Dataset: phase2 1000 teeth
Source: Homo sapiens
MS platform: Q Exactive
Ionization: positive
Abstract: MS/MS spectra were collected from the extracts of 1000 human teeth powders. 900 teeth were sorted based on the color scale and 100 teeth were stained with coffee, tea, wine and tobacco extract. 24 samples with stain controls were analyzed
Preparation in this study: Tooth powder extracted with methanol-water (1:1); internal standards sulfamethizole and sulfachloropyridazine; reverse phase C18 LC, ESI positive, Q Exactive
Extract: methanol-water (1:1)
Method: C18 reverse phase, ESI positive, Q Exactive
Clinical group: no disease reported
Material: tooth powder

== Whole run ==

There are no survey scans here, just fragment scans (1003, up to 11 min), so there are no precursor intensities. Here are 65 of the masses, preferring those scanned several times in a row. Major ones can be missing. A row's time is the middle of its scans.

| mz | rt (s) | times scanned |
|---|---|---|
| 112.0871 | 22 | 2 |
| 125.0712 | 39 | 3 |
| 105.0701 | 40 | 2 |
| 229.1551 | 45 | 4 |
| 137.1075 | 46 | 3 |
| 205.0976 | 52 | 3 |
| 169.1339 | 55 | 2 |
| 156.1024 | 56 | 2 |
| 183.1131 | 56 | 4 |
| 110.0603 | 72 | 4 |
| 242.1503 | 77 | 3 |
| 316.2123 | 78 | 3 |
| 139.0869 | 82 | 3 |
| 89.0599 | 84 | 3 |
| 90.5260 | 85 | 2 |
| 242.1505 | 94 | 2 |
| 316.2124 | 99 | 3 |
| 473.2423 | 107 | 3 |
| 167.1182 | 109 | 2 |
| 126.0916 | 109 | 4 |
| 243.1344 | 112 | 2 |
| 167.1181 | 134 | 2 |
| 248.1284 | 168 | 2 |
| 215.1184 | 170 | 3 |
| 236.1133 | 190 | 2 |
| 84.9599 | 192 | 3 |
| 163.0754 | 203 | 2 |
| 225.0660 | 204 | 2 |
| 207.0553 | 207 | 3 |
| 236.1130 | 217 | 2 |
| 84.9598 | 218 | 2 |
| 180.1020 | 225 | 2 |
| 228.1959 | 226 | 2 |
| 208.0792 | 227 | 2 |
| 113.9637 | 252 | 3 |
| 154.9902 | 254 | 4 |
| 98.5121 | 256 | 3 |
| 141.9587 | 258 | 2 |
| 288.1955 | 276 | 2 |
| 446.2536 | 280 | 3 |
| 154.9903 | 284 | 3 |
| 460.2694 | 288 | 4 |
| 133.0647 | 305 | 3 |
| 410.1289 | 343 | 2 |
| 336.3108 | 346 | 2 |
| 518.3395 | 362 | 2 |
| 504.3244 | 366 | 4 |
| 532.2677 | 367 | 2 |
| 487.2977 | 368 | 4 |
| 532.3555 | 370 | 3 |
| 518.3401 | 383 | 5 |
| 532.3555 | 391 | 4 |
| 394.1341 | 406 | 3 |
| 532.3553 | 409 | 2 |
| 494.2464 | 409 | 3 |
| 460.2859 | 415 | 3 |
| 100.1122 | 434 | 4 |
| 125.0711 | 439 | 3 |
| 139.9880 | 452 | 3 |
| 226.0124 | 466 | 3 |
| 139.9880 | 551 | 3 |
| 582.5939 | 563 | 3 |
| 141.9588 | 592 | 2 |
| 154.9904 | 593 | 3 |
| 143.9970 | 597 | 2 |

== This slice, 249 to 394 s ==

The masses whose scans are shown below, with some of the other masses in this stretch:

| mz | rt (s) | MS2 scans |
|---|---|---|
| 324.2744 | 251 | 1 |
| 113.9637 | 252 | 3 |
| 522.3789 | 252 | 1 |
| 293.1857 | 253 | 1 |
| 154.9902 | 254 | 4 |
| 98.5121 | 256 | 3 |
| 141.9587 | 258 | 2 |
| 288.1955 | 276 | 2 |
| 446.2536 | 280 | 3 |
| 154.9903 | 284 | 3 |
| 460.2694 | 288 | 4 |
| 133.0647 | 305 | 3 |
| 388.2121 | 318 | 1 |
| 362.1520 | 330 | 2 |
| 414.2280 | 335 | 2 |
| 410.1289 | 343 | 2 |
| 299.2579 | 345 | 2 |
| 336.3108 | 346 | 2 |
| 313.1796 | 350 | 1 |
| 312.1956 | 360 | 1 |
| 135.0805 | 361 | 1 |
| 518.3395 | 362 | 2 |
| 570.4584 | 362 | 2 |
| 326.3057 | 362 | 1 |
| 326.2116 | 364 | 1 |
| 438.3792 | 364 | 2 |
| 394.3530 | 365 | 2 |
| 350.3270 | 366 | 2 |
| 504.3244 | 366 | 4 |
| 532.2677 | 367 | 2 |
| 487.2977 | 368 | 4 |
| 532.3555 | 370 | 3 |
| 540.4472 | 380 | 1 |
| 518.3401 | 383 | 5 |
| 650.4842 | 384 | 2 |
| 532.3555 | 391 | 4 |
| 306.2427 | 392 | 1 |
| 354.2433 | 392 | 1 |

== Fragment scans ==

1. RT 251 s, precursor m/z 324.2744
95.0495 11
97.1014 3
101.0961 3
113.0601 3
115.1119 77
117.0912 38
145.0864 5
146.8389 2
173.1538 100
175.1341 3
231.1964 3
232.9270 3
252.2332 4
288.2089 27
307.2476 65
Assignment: C16H38NO5+; most likely C16H34O5 as [M+NH4]+. No structure assigned. Class: Organooxygen compounds.
Ranked candidates for C16H34O5 [M+NH4]+:
  CCCCOCC(C)OCC(C)OCC(C)OCC(C)O: 45%
  3-[3-[3-(3-butoxypropoxy)propoxy]propoxy]propan-1-ol, CCCCOCCCOCCCOCCCOCCCO: 16%
  2-[2-[2-(2-butoxypropoxy)propoxy]propoxy]propan-1-ol, CCCCOC(C)COC(C)COC(C)COC(C)CO: 4%
  not listed: 35%
Peak assignments:
  95.0495 = C6H7O+
  115.1119 = C7H15O+
  117.0912 = C6H13O2+
  145.0864 = C7H13O3+
  173.1538 = C10H21O2+
  307.2476 = C16H35O5+ loss of NH3

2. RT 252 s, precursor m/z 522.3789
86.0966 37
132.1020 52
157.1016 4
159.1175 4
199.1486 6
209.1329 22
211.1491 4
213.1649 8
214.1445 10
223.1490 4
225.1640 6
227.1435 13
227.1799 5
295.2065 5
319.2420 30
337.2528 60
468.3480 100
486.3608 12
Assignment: Leucocholic acid, CC(C)CC(NC(=O)CCC(C)C1CCC2C3C(O)CC4CC(O)CCC4(C)C3CC(O)C12C)C(=O)O or a close isomer (C30H51NO6, [M+H]+). Class: Steroids and steroid derivatives.
Ranked candidates for C30H51NO6 [M+H]+:
  Leucocholic acid, CC(C)CC(NC(=O)CCC(C)C1CCC2C3C(O)CC4CC(O)CCC4(C)C3CC(O)C12C)C(=O)O: 8%
  Ile-CA, CCC(C)C(NC(=O)CCC(C)C1CCC2C3C(O)CC4CC(O)CCC4(C)C3CC(O)C12C)C(=O)O: 6%
  CC(CCC(=O)NCCCCCC(=O)O)C1CCC2C3C(O)CC4CC(O)CCC4(C)C3CC(O)C12C: 6%
  CCC(C)C(NC(=O)CCC(C)C1CCC2C3CC(O)C4CC(O)CCC4(C)C3CC(O)C12C)C(=O)O: 3%
  COC(=O)C(NC(=O)CCC(C)C1CCC2C3C(O)CC4CC(O)CCC4(C)C3CC(O)C12C)C(C)C: 3%
  not listed: 74%
Peak assignments:
  86.0966 = C5H12N+
  132.1020 = C6H14NO2+
  157.1016 = C12H13+
  159.1175 = C12H15+
  199.1486 = C15H19+
  209.1329 = C16H17+
  211.1491 = C16H19+
  213.1649 = C16H21+
  214.1445 = C11H20NO3+
  223.1490 = C17H19+
  225.1640 = C17H21+
  227.1435 = C16H19O+
  227.1799 = C17H23+
  468.3480 = C30H46NO3+ loss of 3 H2O

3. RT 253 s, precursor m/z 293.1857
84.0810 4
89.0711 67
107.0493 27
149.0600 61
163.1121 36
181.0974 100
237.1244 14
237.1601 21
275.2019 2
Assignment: C16H25N2O3+; most likely C16H24N2O3 as [M+H]+. No structure assigned. Class: Benzene and substituted derivatives.
Ranked candidates for C16H24N2O3 [M+H]+:
  CCC(=O)NNC(=O)CCc1ccc(O)c(C(C)(C)C)c1 (in silico): 19%
  not listed: 81%
Peak assignments:
  84.0810 = C5H10N+
  89.0711 = C3H9N2O+
  107.0493 = C7H7O+ loss of C9H18N2O2
  149.0600 = C9H9O2+ loss of C7H16N2O
  163.1121 = C11H15O+ loss of C5H10N2O2
  181.0974 = C9H13N2O2+ loss of C7H12O
  237.1244 = C12H17N2O3+ loss of C4H8
  237.1601 = C13H21N2O2+ loss of C3H4O

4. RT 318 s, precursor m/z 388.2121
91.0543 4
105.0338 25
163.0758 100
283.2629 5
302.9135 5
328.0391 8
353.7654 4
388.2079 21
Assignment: Composition C22H30NO5+; not identified further.
Peak assignments:
  105.0338 = C7H5O+
  163.0758 = C10H11O2+

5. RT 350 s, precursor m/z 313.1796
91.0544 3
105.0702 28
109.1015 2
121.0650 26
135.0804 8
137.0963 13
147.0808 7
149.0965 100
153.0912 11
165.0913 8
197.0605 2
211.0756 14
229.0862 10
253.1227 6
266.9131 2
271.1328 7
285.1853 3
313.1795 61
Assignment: Best ion formula, uncertain: C20H25O3+.
Peak assignments:
  105.0702 = C8H9+
  121.0650 = C8H9O+ loss of C12H16O2
  135.0804 = C9H11O+ loss of C11H14O2
  137.0963 = C9H13O+ loss of C11H12O2
  147.0808 = C10H11O+ loss of C10H14O2
  149.0965 = C10H13O+ loss of C10H12O2
  153.0912 = C9H13O2+ loss of C11H12O
  165.0913 = C10H13O2+ loss of C10H12O
  211.0756 = C14H11O2+ loss of C6H14O
  229.0862 = C14H13O3+ loss of C6H12
  253.1227 = C17H17O2+ loss of C3H8O
  271.1328 = C17H19O3+ loss of C3H6
  313.1795 = precursor

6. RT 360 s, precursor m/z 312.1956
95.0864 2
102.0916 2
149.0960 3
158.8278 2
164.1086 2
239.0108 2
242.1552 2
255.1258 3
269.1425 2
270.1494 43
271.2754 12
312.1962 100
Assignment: Composition C20H26NO2+; not identified further.
Ranked candidates for C20H25NO2 [M+H]+:
  CC1=CC(=O)C(C(C)C)=CC1=Nc1cc(C(C)C)c(O)cc1C: 27%
  not listed: 73%
Peak assignments:
  95.0864 = C7H11+
  102.0916 = C5H12NO+
  149.0960 = C10H13O+ loss of C10H13NO
  242.1552 = C16H20NO+ loss of C4H6O
  270.1494 = C17H20NO2+ loss of C3H6
  312.1962 = precursor

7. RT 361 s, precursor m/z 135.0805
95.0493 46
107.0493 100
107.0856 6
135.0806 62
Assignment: Composition C9H11O+; not identified further. Class: Phenol ethers.
Peak assignments:
  95.0493 = C6H7O+ loss of C3H4
  107.0493 = C7H7O+ loss of C2H4
  107.0856 = C8H11+ loss of CO
  135.0806 = precursor

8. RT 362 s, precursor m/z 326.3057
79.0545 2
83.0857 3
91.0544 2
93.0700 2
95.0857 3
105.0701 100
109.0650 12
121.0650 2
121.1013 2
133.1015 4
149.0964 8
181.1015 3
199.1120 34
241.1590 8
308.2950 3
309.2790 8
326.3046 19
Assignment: Composition C20H40NO2+; not identified further.
Peak assignments:
  105.0701 = C8H9+
  109.0650 = C7H9O+
  149.0964 = C10H13O+
  309.2790 = C20H37O2+ loss of NH3
  326.3046 = precursor

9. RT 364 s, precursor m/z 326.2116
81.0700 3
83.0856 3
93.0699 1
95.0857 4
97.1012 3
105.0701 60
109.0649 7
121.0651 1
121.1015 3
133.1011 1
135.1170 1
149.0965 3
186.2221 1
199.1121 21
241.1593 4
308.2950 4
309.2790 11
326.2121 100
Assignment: Composition C21H28NO2+; not identified further.
Peak assignments:
  81.0700 = C6H9+
  83.0856 = C6H11+
  95.0857 = C7H11+
  97.1012 = C7H13+
  105.0701 = C8H9+
  109.0649 = C7H9O+
  121.1015 = C9H13+
  149.0965 = C10H13O+ loss of C11H15NO
  199.1121 = C14H15O+ loss of C7H13NO
  241.1593 = C17H21O+ loss of C4H7NO
  326.2121 = precursor

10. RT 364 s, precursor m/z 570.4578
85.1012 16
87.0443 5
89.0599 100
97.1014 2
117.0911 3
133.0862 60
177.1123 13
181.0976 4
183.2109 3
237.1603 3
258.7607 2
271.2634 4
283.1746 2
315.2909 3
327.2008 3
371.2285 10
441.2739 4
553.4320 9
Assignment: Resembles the [M+NH4]+ spectrum of Polidocanol (CCCCCCCCCCCCOCCOCCOCCOCCOCCOCCOCCOCCOCCO, m/z 600.4681); the precursor differs by -CH2O. Ion C29H64NO9+, neutral C29H60O9. The scaffold is a hypothesis.
Peak assignments:
  85.1012 = C6H13+
  87.0443 = C4H7O2+
  89.0599 = C4H9O2+
  97.1014 = C7H13+
  117.0911 = C6H13O2+
  133.0862 = C6H13O3+
  177.1123 = C8H17O4+
  183.2109 = C13H27+
  271.2634 = C17H35O2+
  283.1746 = C12H27O7+
  327.2008 = C14H31O8+
  371.2285 = C16H35O9+ loss of C13H29N
  553.4320 = C29H61O9+ loss of NH3

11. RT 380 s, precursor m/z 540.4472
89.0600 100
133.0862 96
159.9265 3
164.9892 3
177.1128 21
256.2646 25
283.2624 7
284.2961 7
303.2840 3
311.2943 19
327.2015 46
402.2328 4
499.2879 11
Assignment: Composition C28H62NO8+; not identified further. Class: Organooxygen compounds.
Peak assignments:
  256.2646 = C16H34NO+
  284.2961 = C18H38NO+
  327.2015 = C14H31O8+

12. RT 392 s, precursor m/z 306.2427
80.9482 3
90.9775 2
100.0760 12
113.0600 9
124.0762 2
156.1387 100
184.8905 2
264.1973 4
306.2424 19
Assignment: Composition C19H32NO2+; not identified further.
Peak assignments:
  100.0760 = C5H10NO+
  113.0600 = C6H9O2+ loss of C13H23N
  156.1387 = C9H18NO+ loss of C10H14O
  264.1973 = C16H26NO2+ loss of C3H6
  306.2424 = precursor

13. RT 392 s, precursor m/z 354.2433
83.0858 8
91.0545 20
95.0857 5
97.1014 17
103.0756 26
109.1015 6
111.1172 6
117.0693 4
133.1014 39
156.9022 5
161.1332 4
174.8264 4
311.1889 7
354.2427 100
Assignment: C23H32NO2+; most likely C23H31NO2 as [M+H]+. No structure assigned.
Peak assignments:
  83.0858 = C6H11+
  91.0545 = C7H7+
  95.0857 = C7H11+
  97.1014 = C7H13+
  103.0756 = C5H11O2+
  109.1015 = C8H13+
  111.1172 = C8H15+
  117.0693 = C9H9+
  133.1014 = C10H13+
  161.1332 = C12H17+ loss of C11H15NO2
  311.1889 = C20H25NO2+•
  354.2427 = precursor

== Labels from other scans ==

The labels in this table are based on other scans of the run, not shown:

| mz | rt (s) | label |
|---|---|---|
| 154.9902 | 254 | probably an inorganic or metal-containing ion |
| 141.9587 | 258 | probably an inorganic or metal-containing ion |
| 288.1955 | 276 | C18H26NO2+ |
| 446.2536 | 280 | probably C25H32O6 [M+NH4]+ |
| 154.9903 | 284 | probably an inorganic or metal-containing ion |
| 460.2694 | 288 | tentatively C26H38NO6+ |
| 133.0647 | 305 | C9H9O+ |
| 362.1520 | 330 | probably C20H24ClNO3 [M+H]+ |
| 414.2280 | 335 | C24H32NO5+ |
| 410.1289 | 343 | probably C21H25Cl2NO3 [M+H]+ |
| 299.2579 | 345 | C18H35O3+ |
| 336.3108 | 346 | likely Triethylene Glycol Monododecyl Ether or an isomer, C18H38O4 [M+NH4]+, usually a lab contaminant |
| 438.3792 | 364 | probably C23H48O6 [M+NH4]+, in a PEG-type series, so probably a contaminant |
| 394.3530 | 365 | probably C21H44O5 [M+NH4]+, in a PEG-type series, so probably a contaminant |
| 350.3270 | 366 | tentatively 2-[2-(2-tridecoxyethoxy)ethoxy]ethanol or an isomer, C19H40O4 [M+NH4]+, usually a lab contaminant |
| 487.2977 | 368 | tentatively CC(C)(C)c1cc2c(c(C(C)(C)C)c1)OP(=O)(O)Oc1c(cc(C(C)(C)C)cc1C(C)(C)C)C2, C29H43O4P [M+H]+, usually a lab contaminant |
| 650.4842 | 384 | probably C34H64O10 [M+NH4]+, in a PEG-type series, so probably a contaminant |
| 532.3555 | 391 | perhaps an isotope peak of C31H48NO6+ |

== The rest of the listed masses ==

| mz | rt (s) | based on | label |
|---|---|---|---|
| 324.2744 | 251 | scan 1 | probably C16H34O5 [M+NH4]+ |
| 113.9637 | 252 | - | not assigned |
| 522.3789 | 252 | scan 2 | Leucocholic acid or an isomer, C30H51NO6 [M+H]+ |
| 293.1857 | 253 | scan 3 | probably C16H24N2O3 [M+H]+ |
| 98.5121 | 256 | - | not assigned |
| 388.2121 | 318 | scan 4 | C22H30NO5+ |
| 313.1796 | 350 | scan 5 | tentatively C20H25O3+ |
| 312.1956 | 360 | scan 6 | C20H26NO2+ |
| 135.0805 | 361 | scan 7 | C9H11O+ |
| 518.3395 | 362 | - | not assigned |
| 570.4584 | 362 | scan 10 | probably C29H60O9 [M+NH4]+, in a PEG-type series, so probably a contaminant |
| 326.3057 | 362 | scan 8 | C20H40NO2+ |
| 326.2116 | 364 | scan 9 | C21H28NO2+ |
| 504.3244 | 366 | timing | probably [M+NH4]+ of the molecule that gives 487.2977 (C29H43O4P), usually a lab contaminant |
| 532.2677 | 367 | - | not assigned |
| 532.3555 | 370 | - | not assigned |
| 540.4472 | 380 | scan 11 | C28H62NO8+, in a PEG-type series, so probably a contaminant |
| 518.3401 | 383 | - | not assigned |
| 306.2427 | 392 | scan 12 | C19H32NO2+ |
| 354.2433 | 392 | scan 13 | probably C23H31NO2 [M+H]+ |

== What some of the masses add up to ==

- At 368 s, 2 masses probably come from one molecule, tentatively CC(C)(C)c1cc2c(c(C(C)(C)C)c1)OP(=O)(O)Oc1c(cc(C(C)(C)C)cc1C(C)(C)C)C2 (C29H43O4P), usually a lab contaminant: 487.2977 [M+H]+ and 504.3244 [M+NH4]+.